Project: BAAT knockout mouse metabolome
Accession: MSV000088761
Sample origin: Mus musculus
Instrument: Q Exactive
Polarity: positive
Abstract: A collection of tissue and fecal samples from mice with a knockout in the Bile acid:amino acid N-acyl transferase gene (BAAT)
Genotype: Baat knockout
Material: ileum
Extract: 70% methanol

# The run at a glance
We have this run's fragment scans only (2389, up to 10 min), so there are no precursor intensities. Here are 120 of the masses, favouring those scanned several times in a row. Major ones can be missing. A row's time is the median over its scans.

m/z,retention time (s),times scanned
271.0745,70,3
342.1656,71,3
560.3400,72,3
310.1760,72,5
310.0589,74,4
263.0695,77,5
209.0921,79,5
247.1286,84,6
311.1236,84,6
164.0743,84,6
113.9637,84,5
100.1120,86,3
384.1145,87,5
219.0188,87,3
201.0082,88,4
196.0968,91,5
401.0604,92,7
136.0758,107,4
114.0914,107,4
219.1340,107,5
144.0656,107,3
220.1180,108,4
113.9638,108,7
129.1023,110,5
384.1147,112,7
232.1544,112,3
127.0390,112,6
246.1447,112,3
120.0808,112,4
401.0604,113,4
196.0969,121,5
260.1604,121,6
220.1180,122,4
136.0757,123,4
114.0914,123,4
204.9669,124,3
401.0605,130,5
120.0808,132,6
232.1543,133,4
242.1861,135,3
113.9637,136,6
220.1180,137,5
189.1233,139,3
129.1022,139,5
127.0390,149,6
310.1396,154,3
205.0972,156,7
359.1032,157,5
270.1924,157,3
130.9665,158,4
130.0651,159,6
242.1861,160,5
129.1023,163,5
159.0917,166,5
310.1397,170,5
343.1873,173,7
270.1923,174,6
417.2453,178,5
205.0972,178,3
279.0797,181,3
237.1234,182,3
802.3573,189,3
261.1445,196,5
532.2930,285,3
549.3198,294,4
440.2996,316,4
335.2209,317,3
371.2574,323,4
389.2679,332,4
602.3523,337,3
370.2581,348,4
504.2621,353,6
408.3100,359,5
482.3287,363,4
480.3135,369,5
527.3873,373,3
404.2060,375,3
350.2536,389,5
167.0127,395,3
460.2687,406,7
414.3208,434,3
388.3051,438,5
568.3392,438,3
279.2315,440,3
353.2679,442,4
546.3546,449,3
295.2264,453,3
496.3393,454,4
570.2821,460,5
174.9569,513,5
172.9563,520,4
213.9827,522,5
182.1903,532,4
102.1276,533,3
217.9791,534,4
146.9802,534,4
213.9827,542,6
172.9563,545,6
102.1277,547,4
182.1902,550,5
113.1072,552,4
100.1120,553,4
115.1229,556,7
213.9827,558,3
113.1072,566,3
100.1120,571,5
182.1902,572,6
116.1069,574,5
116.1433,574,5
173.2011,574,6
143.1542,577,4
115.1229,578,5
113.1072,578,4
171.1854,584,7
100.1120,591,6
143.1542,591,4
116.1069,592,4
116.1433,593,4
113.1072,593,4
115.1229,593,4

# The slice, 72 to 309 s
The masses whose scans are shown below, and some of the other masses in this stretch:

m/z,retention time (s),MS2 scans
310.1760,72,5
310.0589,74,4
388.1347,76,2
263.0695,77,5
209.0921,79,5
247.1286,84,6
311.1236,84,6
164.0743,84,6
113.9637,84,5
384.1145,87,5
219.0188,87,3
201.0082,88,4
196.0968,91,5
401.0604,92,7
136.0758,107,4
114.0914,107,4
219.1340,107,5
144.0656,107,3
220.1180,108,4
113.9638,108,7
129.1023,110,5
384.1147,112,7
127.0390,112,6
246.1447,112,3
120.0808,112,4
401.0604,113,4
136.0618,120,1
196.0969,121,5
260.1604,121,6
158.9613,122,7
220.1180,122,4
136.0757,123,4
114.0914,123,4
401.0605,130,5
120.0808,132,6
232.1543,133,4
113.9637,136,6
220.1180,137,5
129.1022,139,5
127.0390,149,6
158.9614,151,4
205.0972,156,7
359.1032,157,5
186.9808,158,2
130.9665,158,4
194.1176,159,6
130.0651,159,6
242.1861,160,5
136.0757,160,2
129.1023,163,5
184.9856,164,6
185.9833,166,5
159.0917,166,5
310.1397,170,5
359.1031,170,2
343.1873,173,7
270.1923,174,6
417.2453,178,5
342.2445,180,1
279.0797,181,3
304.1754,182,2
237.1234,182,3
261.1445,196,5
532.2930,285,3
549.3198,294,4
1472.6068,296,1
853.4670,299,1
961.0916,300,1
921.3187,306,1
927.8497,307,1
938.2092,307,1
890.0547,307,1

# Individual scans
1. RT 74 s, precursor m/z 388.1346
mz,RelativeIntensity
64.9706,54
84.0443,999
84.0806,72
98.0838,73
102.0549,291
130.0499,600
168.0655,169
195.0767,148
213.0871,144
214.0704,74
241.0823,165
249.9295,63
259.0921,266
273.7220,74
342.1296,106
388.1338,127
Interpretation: Composition C15H22N3O9+; not identified further.
Fragment ions:
84.0443 = C4H6NO+
84.0806 = C5H10N+
102.0549 = C4H8NO2+
130.0499 = C5H8NO3+
168.0655 = C8H10NO3+
195.0767 = C9H11N2O3+ (loss of C6H11NO6)
213.0871 = C9H13N2O4+ (loss of C6H9NO5)
214.0704 = C9H12NO5+ (loss of C6H10N2O4)
241.0823 = C10H13N2O5+ (loss of C5H9NO4)
259.0921 = C10H15N2O6+ (loss of C5H7NO3)
342.1296 = C14H20N3O7+ (loss of CH2O2)
388.1338 = C15H22N3O9+ precursor

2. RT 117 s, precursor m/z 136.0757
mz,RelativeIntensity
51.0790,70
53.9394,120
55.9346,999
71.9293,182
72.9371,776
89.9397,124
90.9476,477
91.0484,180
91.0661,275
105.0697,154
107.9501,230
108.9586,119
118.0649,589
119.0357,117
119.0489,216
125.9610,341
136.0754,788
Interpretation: Composition C8H10NO+; not identified further. May be an in-source fragment.

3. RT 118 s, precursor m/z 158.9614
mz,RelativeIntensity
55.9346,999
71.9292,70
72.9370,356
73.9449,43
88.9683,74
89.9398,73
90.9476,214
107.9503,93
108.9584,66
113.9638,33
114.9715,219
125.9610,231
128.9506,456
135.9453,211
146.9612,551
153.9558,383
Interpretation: Likely salt cluster ion.

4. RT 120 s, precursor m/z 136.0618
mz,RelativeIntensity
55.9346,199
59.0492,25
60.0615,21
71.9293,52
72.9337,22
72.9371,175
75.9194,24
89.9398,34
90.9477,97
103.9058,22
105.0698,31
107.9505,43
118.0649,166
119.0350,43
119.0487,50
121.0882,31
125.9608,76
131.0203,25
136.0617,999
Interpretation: Tentative composition C5H6N5+.

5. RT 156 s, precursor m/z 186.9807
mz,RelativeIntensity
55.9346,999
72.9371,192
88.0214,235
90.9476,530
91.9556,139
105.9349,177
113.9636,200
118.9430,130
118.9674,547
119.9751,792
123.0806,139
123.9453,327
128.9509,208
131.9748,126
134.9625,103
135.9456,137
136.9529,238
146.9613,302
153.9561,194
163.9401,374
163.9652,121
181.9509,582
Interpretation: Likely inorganic or metal-containing ion.

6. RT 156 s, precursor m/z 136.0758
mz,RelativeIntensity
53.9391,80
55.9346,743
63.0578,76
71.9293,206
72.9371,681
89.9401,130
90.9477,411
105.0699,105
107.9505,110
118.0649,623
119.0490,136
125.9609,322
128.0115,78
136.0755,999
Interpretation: Composition C8H10NO+; not identified further.

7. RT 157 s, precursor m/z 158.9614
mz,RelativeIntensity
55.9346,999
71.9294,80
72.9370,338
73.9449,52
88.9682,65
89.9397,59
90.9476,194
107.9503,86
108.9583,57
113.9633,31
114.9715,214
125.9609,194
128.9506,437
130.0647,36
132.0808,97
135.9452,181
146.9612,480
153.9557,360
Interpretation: Likely salt cluster ion.

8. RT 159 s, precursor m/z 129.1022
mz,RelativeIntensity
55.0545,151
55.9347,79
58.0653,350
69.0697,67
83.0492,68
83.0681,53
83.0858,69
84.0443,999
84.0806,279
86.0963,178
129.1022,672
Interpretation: Ion C6H13N2O+, likely [M+H]+ of C6H12N2O; structure open.
Fragment ions:
55.0545 = C4H7+ (loss of C2H6N2O)
58.0653 = C3H8N+ (loss of C3H5NO)
69.0697 = C5H9+ (loss of CH4N2O)
83.0492 = C5H7O+ (loss of CH6N2)
84.0443 = C4H6NO+ (loss of C2H7N)
84.0806 = C5H10N+ (loss of CH3NO)
86.0963 = C5H12N+ (loss of HNCO)
129.1022 = C6H13N2O+ precursor

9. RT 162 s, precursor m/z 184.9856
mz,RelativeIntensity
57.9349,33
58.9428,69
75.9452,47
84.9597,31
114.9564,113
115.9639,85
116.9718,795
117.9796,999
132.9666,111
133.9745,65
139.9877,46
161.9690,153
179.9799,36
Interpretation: Likely inorganic or metal-containing ion.

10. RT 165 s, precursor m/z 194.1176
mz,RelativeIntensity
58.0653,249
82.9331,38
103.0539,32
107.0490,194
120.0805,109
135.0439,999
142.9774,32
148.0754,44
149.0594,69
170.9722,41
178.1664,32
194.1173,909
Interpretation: Tentatively (4-carboxyphenyl)methyl-trimethylazanium, C[N+](C)(C)Cc1ccc(C(=O)O)cc1 (C11H16NO2, [M]+).
Fragment ions:
58.0653 = C3H8N+ (loss of C8H8O2)
107.0490 = C7H7O+ (loss of C4H9NO)
120.0805 = C8H10N+ (loss of C3H6O2)
135.0439 = C8H7O2+ (loss of C3H9N)
148.0754 = C9H10NO+ (loss of C2H6O)
149.0594 = C9H9O2+ (loss of C2H7N)
194.1173 = C11H16NO2+ precursor
Candidates for C11H16NO2 [M]+, with the chance of each:
(4-carboxyphenyl)methyl-trimethylazanium, C[N+](C)(C)Cc1ccc(C(=O)O)cc1 0.56
(3-carboxyphenyl)methyl-trimethylazanium, C[N+](C)(C)Cc1cccc(C(=O)O)c1 0.06
none of these 0.38

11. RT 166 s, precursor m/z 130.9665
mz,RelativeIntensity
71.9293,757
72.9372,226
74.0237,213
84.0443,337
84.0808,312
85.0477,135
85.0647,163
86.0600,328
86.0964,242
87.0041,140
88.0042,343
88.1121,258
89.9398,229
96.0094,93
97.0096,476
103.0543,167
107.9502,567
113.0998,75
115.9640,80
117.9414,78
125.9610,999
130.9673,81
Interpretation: Probably not a sample metabolite as such: iron adduct ion, FeC2H5NO2+.

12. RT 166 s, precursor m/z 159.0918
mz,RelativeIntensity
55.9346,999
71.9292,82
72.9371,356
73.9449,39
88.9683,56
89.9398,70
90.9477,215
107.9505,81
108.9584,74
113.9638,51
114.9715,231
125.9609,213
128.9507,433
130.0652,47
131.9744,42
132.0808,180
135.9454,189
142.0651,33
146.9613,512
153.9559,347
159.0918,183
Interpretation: Likely inorganic or metal-containing ion.

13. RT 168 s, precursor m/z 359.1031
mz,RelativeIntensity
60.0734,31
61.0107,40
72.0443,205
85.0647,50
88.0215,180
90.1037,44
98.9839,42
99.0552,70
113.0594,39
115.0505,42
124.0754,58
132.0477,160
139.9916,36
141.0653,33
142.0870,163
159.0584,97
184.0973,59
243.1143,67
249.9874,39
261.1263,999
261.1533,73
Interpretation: [M+H]+ of C11H23N2O7PS, probably Phosphopantetheine, CC(C)(COP(=O)(O)O)C(O)C(=O)NCCC(=O)NCCS.
Fragment ions:
61.0107 = C2H5S+
72.0443 = C3H6NO+
85.0647 = C5H9O+
88.0215 = C3H6NS+
98.9839 = H4O4P+
99.0552 = C4H7N2O+
115.0505 = C4H7N2O2+
124.0754 = C7H10NO+
132.0477 = C5H10NOS+ from *CCC(=O)NCCS
142.0870 = C7H12NO2+
159.0584 = C6H11N2OS+
184.0973 = C9H14NO3+
261.1263 = C11H21N2O3S+ from *CC(C)(C)C(O)C(=O)NCCC(=O)NCCS
Candidates for C11H23N2O7PS [M+H]+, with the chance of each:
Phosphopantetheine, CC(C)(COP(=O)(O)O)C(O)C(=O)NCCC(=O)NCCS 0.80
none of these 0.20

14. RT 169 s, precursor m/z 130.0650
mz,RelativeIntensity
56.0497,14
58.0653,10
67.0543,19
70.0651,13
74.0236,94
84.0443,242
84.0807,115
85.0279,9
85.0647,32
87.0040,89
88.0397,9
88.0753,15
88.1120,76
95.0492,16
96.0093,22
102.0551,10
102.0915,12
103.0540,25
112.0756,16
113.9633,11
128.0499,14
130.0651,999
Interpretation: Tentative composition C9H8N+. The call may need more than this one scan.

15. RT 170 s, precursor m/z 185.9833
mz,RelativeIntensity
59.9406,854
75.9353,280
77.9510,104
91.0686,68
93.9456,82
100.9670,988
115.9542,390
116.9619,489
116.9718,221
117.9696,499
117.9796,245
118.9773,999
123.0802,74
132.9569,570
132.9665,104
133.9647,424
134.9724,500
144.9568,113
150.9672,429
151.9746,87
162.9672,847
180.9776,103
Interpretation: Likely inorganic or metal-containing ion.

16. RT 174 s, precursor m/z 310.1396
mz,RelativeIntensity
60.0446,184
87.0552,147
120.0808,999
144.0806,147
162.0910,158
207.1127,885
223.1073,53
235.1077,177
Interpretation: Likely Ser-Phe-Gly, NC(CO)C(=O)NC(Cc1ccccc1)C(=O)NCC(=O)O or a close isomer (C14H19N3O5, [M+H]+). Likely class: Polypeptides.
Fragment ions:
60.0446 = C2H6NO+
87.0552 = C3H7N2O+
120.0808 = C8H10N+ (loss of C6H10N2O5)
144.0806 = C10H10N+ (loss of C4H10N2O5)
162.0910 = C10H12NO+ (loss of C4H8N2O4)
207.1127 = C11H15N2O2+ (loss of C3H5NO3)
223.1073 = C11H15N2O3+ (loss of C3H5NO2)
235.1077 = C12H15N2O3+ (loss of C2H5NO2)

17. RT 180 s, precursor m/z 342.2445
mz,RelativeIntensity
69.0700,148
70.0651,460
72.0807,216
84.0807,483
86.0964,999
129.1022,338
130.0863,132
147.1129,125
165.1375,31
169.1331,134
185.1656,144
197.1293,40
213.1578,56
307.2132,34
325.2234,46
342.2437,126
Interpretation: Low-mass fragments fit 130.0863 C6H12NO2+, 129.1022 C6H13N2O+, 86.0964 C5H12N+, 84.0807 C5H10N+, 72.0807 C4H10N+, 70.0651 C4H8N+, 69.0700 C5H9+.

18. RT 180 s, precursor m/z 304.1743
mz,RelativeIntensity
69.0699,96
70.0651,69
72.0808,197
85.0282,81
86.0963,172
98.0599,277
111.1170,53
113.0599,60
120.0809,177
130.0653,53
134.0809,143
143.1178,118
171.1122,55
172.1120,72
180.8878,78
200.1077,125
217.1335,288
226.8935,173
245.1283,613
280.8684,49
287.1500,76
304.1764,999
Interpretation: Composition C14H26NO6+; not identified further. This scan alone may not settle the call.
Fragment ions:
69.0699 = C5H9+
70.0651 = C4H8N+
72.0808 = C4H10N+
85.0282 = C4H5O2+
86.0963 = C5H12N+
98.0599 = C5H8NO+
111.1170 = C8H15+ (loss of C6H11NO6)
113.0599 = C6H9O2+ (loss of C8H17NO4)
120.0809 = C8H10N+
130.0653 = C9H8N+
134.0809 = C5H12NO3+ (loss of C9H14O3)
172.1120 = C12H14N+
200.1077 = C13H14NO+
304.1764 = C14H26NO6+ precursor

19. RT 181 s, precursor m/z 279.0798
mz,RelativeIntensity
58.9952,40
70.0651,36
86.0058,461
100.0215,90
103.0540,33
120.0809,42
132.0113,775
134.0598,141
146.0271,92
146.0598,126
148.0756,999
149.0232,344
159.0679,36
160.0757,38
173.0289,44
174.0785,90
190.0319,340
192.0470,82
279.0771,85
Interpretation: [M+H]+ of C13H14N2O3S, probably O=C(O)C1CSC(Cc2c[nH]c3ccc(O)cc23)N1. Likely class: Carboxylic acids and derivatives.
Fragment ions:
86.0058 = C3H4NS+ (loss of C10H11NO3)
100.0215 = C4H6NS+ (loss of C9H9NO3)
120.0809 = C8H10N+ (loss of C5H5NO3S)
132.0113 = C4H6NO2S+ from *C1NC(C(=O)O)CS1
134.0598 = C8H8NO+ from *c1c[nH]c2ccc(O)cc12
146.0271 = C5H8NO2S+ from *CC1NC(C(=O)O)CS1
146.0598 = C9H8NO+ from *Cc1c[nH]c2ccc(O)cc12
148.0756 = C9H10NO+ from *Cc1c[nH]c2ccc(O)cc12
149.0232 = C8H5O3+ (loss of C5H10N2S)
190.0319 = C10H8NOS+ (loss of C3H7NO2)
192.0470 = C10H10NOS+ (loss of C3H5NO2)
279.0771 = C13H15N2O3S+ precursor
Candidates for C13H14N2O3S [M+H]+, with the chance of each:
O=C(O)C1CSC(Cc2c[nH]c3ccc(O)cc23)N1 0.71
none of these 0.29

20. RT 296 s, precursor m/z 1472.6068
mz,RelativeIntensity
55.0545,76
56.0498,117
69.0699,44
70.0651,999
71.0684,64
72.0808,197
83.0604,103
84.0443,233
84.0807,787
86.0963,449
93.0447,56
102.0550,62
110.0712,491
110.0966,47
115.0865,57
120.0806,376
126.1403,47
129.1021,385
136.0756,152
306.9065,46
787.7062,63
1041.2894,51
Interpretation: Low-mass fragments fit 136.0756 C8H10NO+, 129.1021 C6H13N2O+, 120.0806 C8H10N+, 115.0865 C5H11N2O+, 110.0712 C5H8N3+, 102.0550 C4H8NO2+, 93.0447 C5H5N2+, 86.0963 C5H12N+, 84.0807 C5H10N+, 84.0443 C4H6NO+, 83.0604 C4H7N2+, 72.0808 C4H10N+, 70.0651 C4H8N+, 56.0498 C3H6N+, 55.0545 C4H7+.

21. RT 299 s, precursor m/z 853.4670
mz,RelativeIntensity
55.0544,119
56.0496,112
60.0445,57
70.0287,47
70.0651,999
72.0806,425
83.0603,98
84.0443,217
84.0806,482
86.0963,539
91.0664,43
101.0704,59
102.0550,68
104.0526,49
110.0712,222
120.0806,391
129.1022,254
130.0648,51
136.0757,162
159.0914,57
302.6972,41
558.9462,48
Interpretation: Tentative composition C39H65N8O13+. This ion alone may not settle the call.
Fragment ions:
55.0544 = C4H7+
56.0496 = C3H6N+
60.0445 = C2H6NO+
70.0287 = C3H4NO+
70.0651 = C4H8N+
72.0806 = C4H10N+
83.0603 = C4H7N2+
84.0443 = C4H6NO+
84.0806 = C5H10N+
86.0963 = C5H12N+
101.0704 = C4H9N2O+
102.0550 = C4H8NO2+
110.0712 = C5H8N3+
120.0806 = C8H10N+
129.1022 = C6H13N2O+
130.0648 = C9H8N+
136.0757 = C8H10NO+
159.0914 = C10H11N2+

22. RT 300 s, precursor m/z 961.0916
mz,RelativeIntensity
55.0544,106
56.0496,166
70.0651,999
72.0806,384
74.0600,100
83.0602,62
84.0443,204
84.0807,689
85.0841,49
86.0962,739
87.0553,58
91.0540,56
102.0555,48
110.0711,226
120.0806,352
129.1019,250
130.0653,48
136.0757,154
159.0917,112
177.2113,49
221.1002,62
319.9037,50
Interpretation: Low-mass fragments fit 159.0917 C10H11N2+, 136.0757 C8H10NO+, 129.1019 C6H13N2O+, 120.0806 C8H10N+, 110.0711 C5H8N3+, 91.0540 C7H7+, 87.0553 C3H7N2O+, 86.0962 C5H12N+, 84.0807 C5H10N+, 84.0443 C4H6NO+, 83.0602 C4H7N2+, 74.0600 C3H8NO+, 72.0806 C4H10N+, 70.0651 C4H8N+, 56.0496 C3H6N+, 55.0544 C4H7+.

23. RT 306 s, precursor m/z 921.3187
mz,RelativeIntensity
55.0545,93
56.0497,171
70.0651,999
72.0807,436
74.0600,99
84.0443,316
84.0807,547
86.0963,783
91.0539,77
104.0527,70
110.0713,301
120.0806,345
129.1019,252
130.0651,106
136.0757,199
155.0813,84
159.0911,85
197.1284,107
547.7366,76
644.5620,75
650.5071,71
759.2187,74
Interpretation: Low-mass fragments fit 159.0911 C10H11N2+, 155.0813 C7H11N2O2+, 136.0757 C8H10NO+, 130.0651 C9H8N+, 129.1019 C6H13N2O+, 120.0806 C8H10N+, 110.0713 C5H8N3+, 91.0539 C7H7+, 86.0963 C5H12N+, 84.0807 C5H10N+, 84.0443 C4H6NO+, 74.0600 C3H8NO+, 72.0807 C4H10N+, 70.0651 C4H8N+, 56.0497 C3H6N+, 55.0545 C4H7+.

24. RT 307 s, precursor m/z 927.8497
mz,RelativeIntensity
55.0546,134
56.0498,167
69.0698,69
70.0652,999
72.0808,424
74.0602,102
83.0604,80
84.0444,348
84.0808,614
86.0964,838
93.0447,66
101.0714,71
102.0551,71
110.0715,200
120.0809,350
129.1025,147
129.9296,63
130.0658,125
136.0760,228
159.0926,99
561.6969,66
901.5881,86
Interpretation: Low-mass fragments fit 136.0760 C8H10NO+, 129.1025 C6H13N2O+, 120.0809 C8H10N+, 102.0551 C4H8NO2+, 101.0714 C4H9N2O+, 93.0447 C5H5N2+, 86.0964 C5H12N+, 84.0808 C5H10N+, 84.0444 C4H6NO+, 83.0604 C4H7N2+, 74.0602 C3H8NO+, 72.0808 C4H10N+, 70.0652 C4H8N+, 69.0698 C5H9+, 56.0498 C3H6N+, 55.0546 C4H7+.

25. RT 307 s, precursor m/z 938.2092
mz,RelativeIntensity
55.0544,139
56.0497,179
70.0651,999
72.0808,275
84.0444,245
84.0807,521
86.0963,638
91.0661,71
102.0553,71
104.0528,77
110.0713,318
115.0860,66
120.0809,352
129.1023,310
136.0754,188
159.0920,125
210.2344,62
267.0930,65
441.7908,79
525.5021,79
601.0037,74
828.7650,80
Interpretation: Low-mass fragments fit 159.0920 C10H11N2+, 136.0754 C8H10NO+, 129.1023 C6H13N2O+, 120.0809 C8H10N+, 115.0860 C5H11N2O+, 110.0713 C5H8N3+, 102.0553 C4H8NO2+, 86.0963 C5H12N+, 84.0807 C5H10N+, 84.0444 C4H6NO+, 72.0808 C4H10N+, 70.0651 C4H8N+, 56.0497 C3H6N+, 55.0544 C4H7+.

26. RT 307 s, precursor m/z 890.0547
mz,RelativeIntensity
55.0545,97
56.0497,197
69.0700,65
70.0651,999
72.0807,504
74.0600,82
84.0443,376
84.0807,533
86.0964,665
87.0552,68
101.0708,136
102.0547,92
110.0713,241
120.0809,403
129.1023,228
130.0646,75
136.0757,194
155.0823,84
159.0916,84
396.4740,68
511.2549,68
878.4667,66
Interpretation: Low-mass fragments fit 159.0916 C10H11N2+, 136.0757 C8H10NO+, 130.0646 C9H8N+, 129.1023 C6H13N2O+, 120.0809 C8H10N+, 110.0713 C5H8N3+, 102.0547 C4H8NO2+, 101.0708 C4H9N2O+, 87.0552 C3H7N2O+, 86.0964 C5H12N+, 84.0807 C5H10N+, 84.0443 C4H6NO+, 74.0600 C3H8NO+, 72.0807 C4H10N+, 70.0651 C4H8N+, 69.0700 C5H9+, 56.0497 C3H6N+, 55.0545 C4H7+.

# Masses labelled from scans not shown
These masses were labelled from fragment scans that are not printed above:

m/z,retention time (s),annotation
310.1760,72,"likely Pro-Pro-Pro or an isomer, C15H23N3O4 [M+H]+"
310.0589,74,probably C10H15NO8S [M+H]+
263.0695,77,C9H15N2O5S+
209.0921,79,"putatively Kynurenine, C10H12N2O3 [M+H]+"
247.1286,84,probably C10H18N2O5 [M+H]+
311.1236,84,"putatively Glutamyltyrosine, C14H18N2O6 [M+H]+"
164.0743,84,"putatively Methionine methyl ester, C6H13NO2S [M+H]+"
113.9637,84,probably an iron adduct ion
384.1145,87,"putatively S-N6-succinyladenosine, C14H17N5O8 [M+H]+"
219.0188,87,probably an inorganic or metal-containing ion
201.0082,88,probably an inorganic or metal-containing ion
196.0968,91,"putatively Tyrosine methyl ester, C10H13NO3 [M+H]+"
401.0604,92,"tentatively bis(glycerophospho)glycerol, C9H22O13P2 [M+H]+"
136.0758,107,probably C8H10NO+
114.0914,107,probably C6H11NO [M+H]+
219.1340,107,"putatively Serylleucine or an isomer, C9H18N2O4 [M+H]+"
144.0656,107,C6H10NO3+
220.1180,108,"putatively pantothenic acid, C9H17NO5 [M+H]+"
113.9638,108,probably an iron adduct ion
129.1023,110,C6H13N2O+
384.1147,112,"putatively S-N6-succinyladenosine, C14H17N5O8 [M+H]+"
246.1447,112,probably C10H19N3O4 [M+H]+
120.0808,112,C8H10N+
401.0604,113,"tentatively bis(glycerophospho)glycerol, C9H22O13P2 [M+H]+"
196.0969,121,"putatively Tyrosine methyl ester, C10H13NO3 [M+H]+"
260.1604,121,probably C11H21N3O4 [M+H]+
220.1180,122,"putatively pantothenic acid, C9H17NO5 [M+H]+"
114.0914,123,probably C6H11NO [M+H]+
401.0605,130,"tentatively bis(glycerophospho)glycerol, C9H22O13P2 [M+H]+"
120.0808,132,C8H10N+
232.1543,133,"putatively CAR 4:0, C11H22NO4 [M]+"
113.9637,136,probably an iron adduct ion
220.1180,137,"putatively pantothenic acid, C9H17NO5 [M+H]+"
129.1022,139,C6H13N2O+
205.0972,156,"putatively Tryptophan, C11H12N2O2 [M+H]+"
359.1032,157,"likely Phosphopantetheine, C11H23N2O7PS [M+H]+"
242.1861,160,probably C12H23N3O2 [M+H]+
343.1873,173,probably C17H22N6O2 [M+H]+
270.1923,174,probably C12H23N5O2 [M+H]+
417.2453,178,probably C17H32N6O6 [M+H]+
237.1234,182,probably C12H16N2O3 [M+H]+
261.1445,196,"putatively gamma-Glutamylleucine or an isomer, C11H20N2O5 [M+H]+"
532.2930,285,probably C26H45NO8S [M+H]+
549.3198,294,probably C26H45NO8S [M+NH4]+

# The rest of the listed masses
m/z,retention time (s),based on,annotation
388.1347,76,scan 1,C15H22N3O9+
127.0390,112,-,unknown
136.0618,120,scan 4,tentatively C5H6N5+
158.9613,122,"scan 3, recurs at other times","probably a salt cluster ion (perhaps background, or a peak's tail)"
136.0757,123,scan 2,probably C8H10NO+
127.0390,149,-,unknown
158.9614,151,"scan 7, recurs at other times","probably a salt cluster ion (perhaps background, or a peak's tail)"
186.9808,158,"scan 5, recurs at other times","probably an inorganic or metal-containing ion (perhaps background, or a peak's tail)"
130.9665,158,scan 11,probably an iron adduct ion
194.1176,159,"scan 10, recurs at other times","tentatively (4-carboxyphenyl)methyl-trimethylazanium, C11H16NO2 [M]+, usually a lab contaminant (perhaps background, or a peak's tail)"
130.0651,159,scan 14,tentatively C9H8N+
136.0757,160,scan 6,probably C8H10NO+
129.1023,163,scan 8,probably C6H12N2O [M+H]+
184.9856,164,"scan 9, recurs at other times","probably an inorganic or metal-containing ion (perhaps background, or a peak's tail)"
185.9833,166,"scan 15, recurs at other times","probably an inorganic or metal-containing ion (perhaps background, or a peak's tail)"
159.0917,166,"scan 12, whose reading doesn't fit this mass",unknown
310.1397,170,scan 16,"likely Ser-Phe-Gly or an isomer, C14H19N3O5 [M+H]+"
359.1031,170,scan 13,"likely Phosphopantetheine, C11H23N2O7PS [M+H]+"
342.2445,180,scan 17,unknown
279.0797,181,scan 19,"likely O=C(O)C1CSC(Cc2c[nH]c3ccc(O)cc23)N1, C13H14N2O3S [M+H]+"
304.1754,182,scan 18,probably C14H26NO6+
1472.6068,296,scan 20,unknown
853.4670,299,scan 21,tentatively C39H65N8O13+
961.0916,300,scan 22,unknown
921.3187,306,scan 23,unknown
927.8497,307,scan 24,unknown
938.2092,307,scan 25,unknown
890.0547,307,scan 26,unknown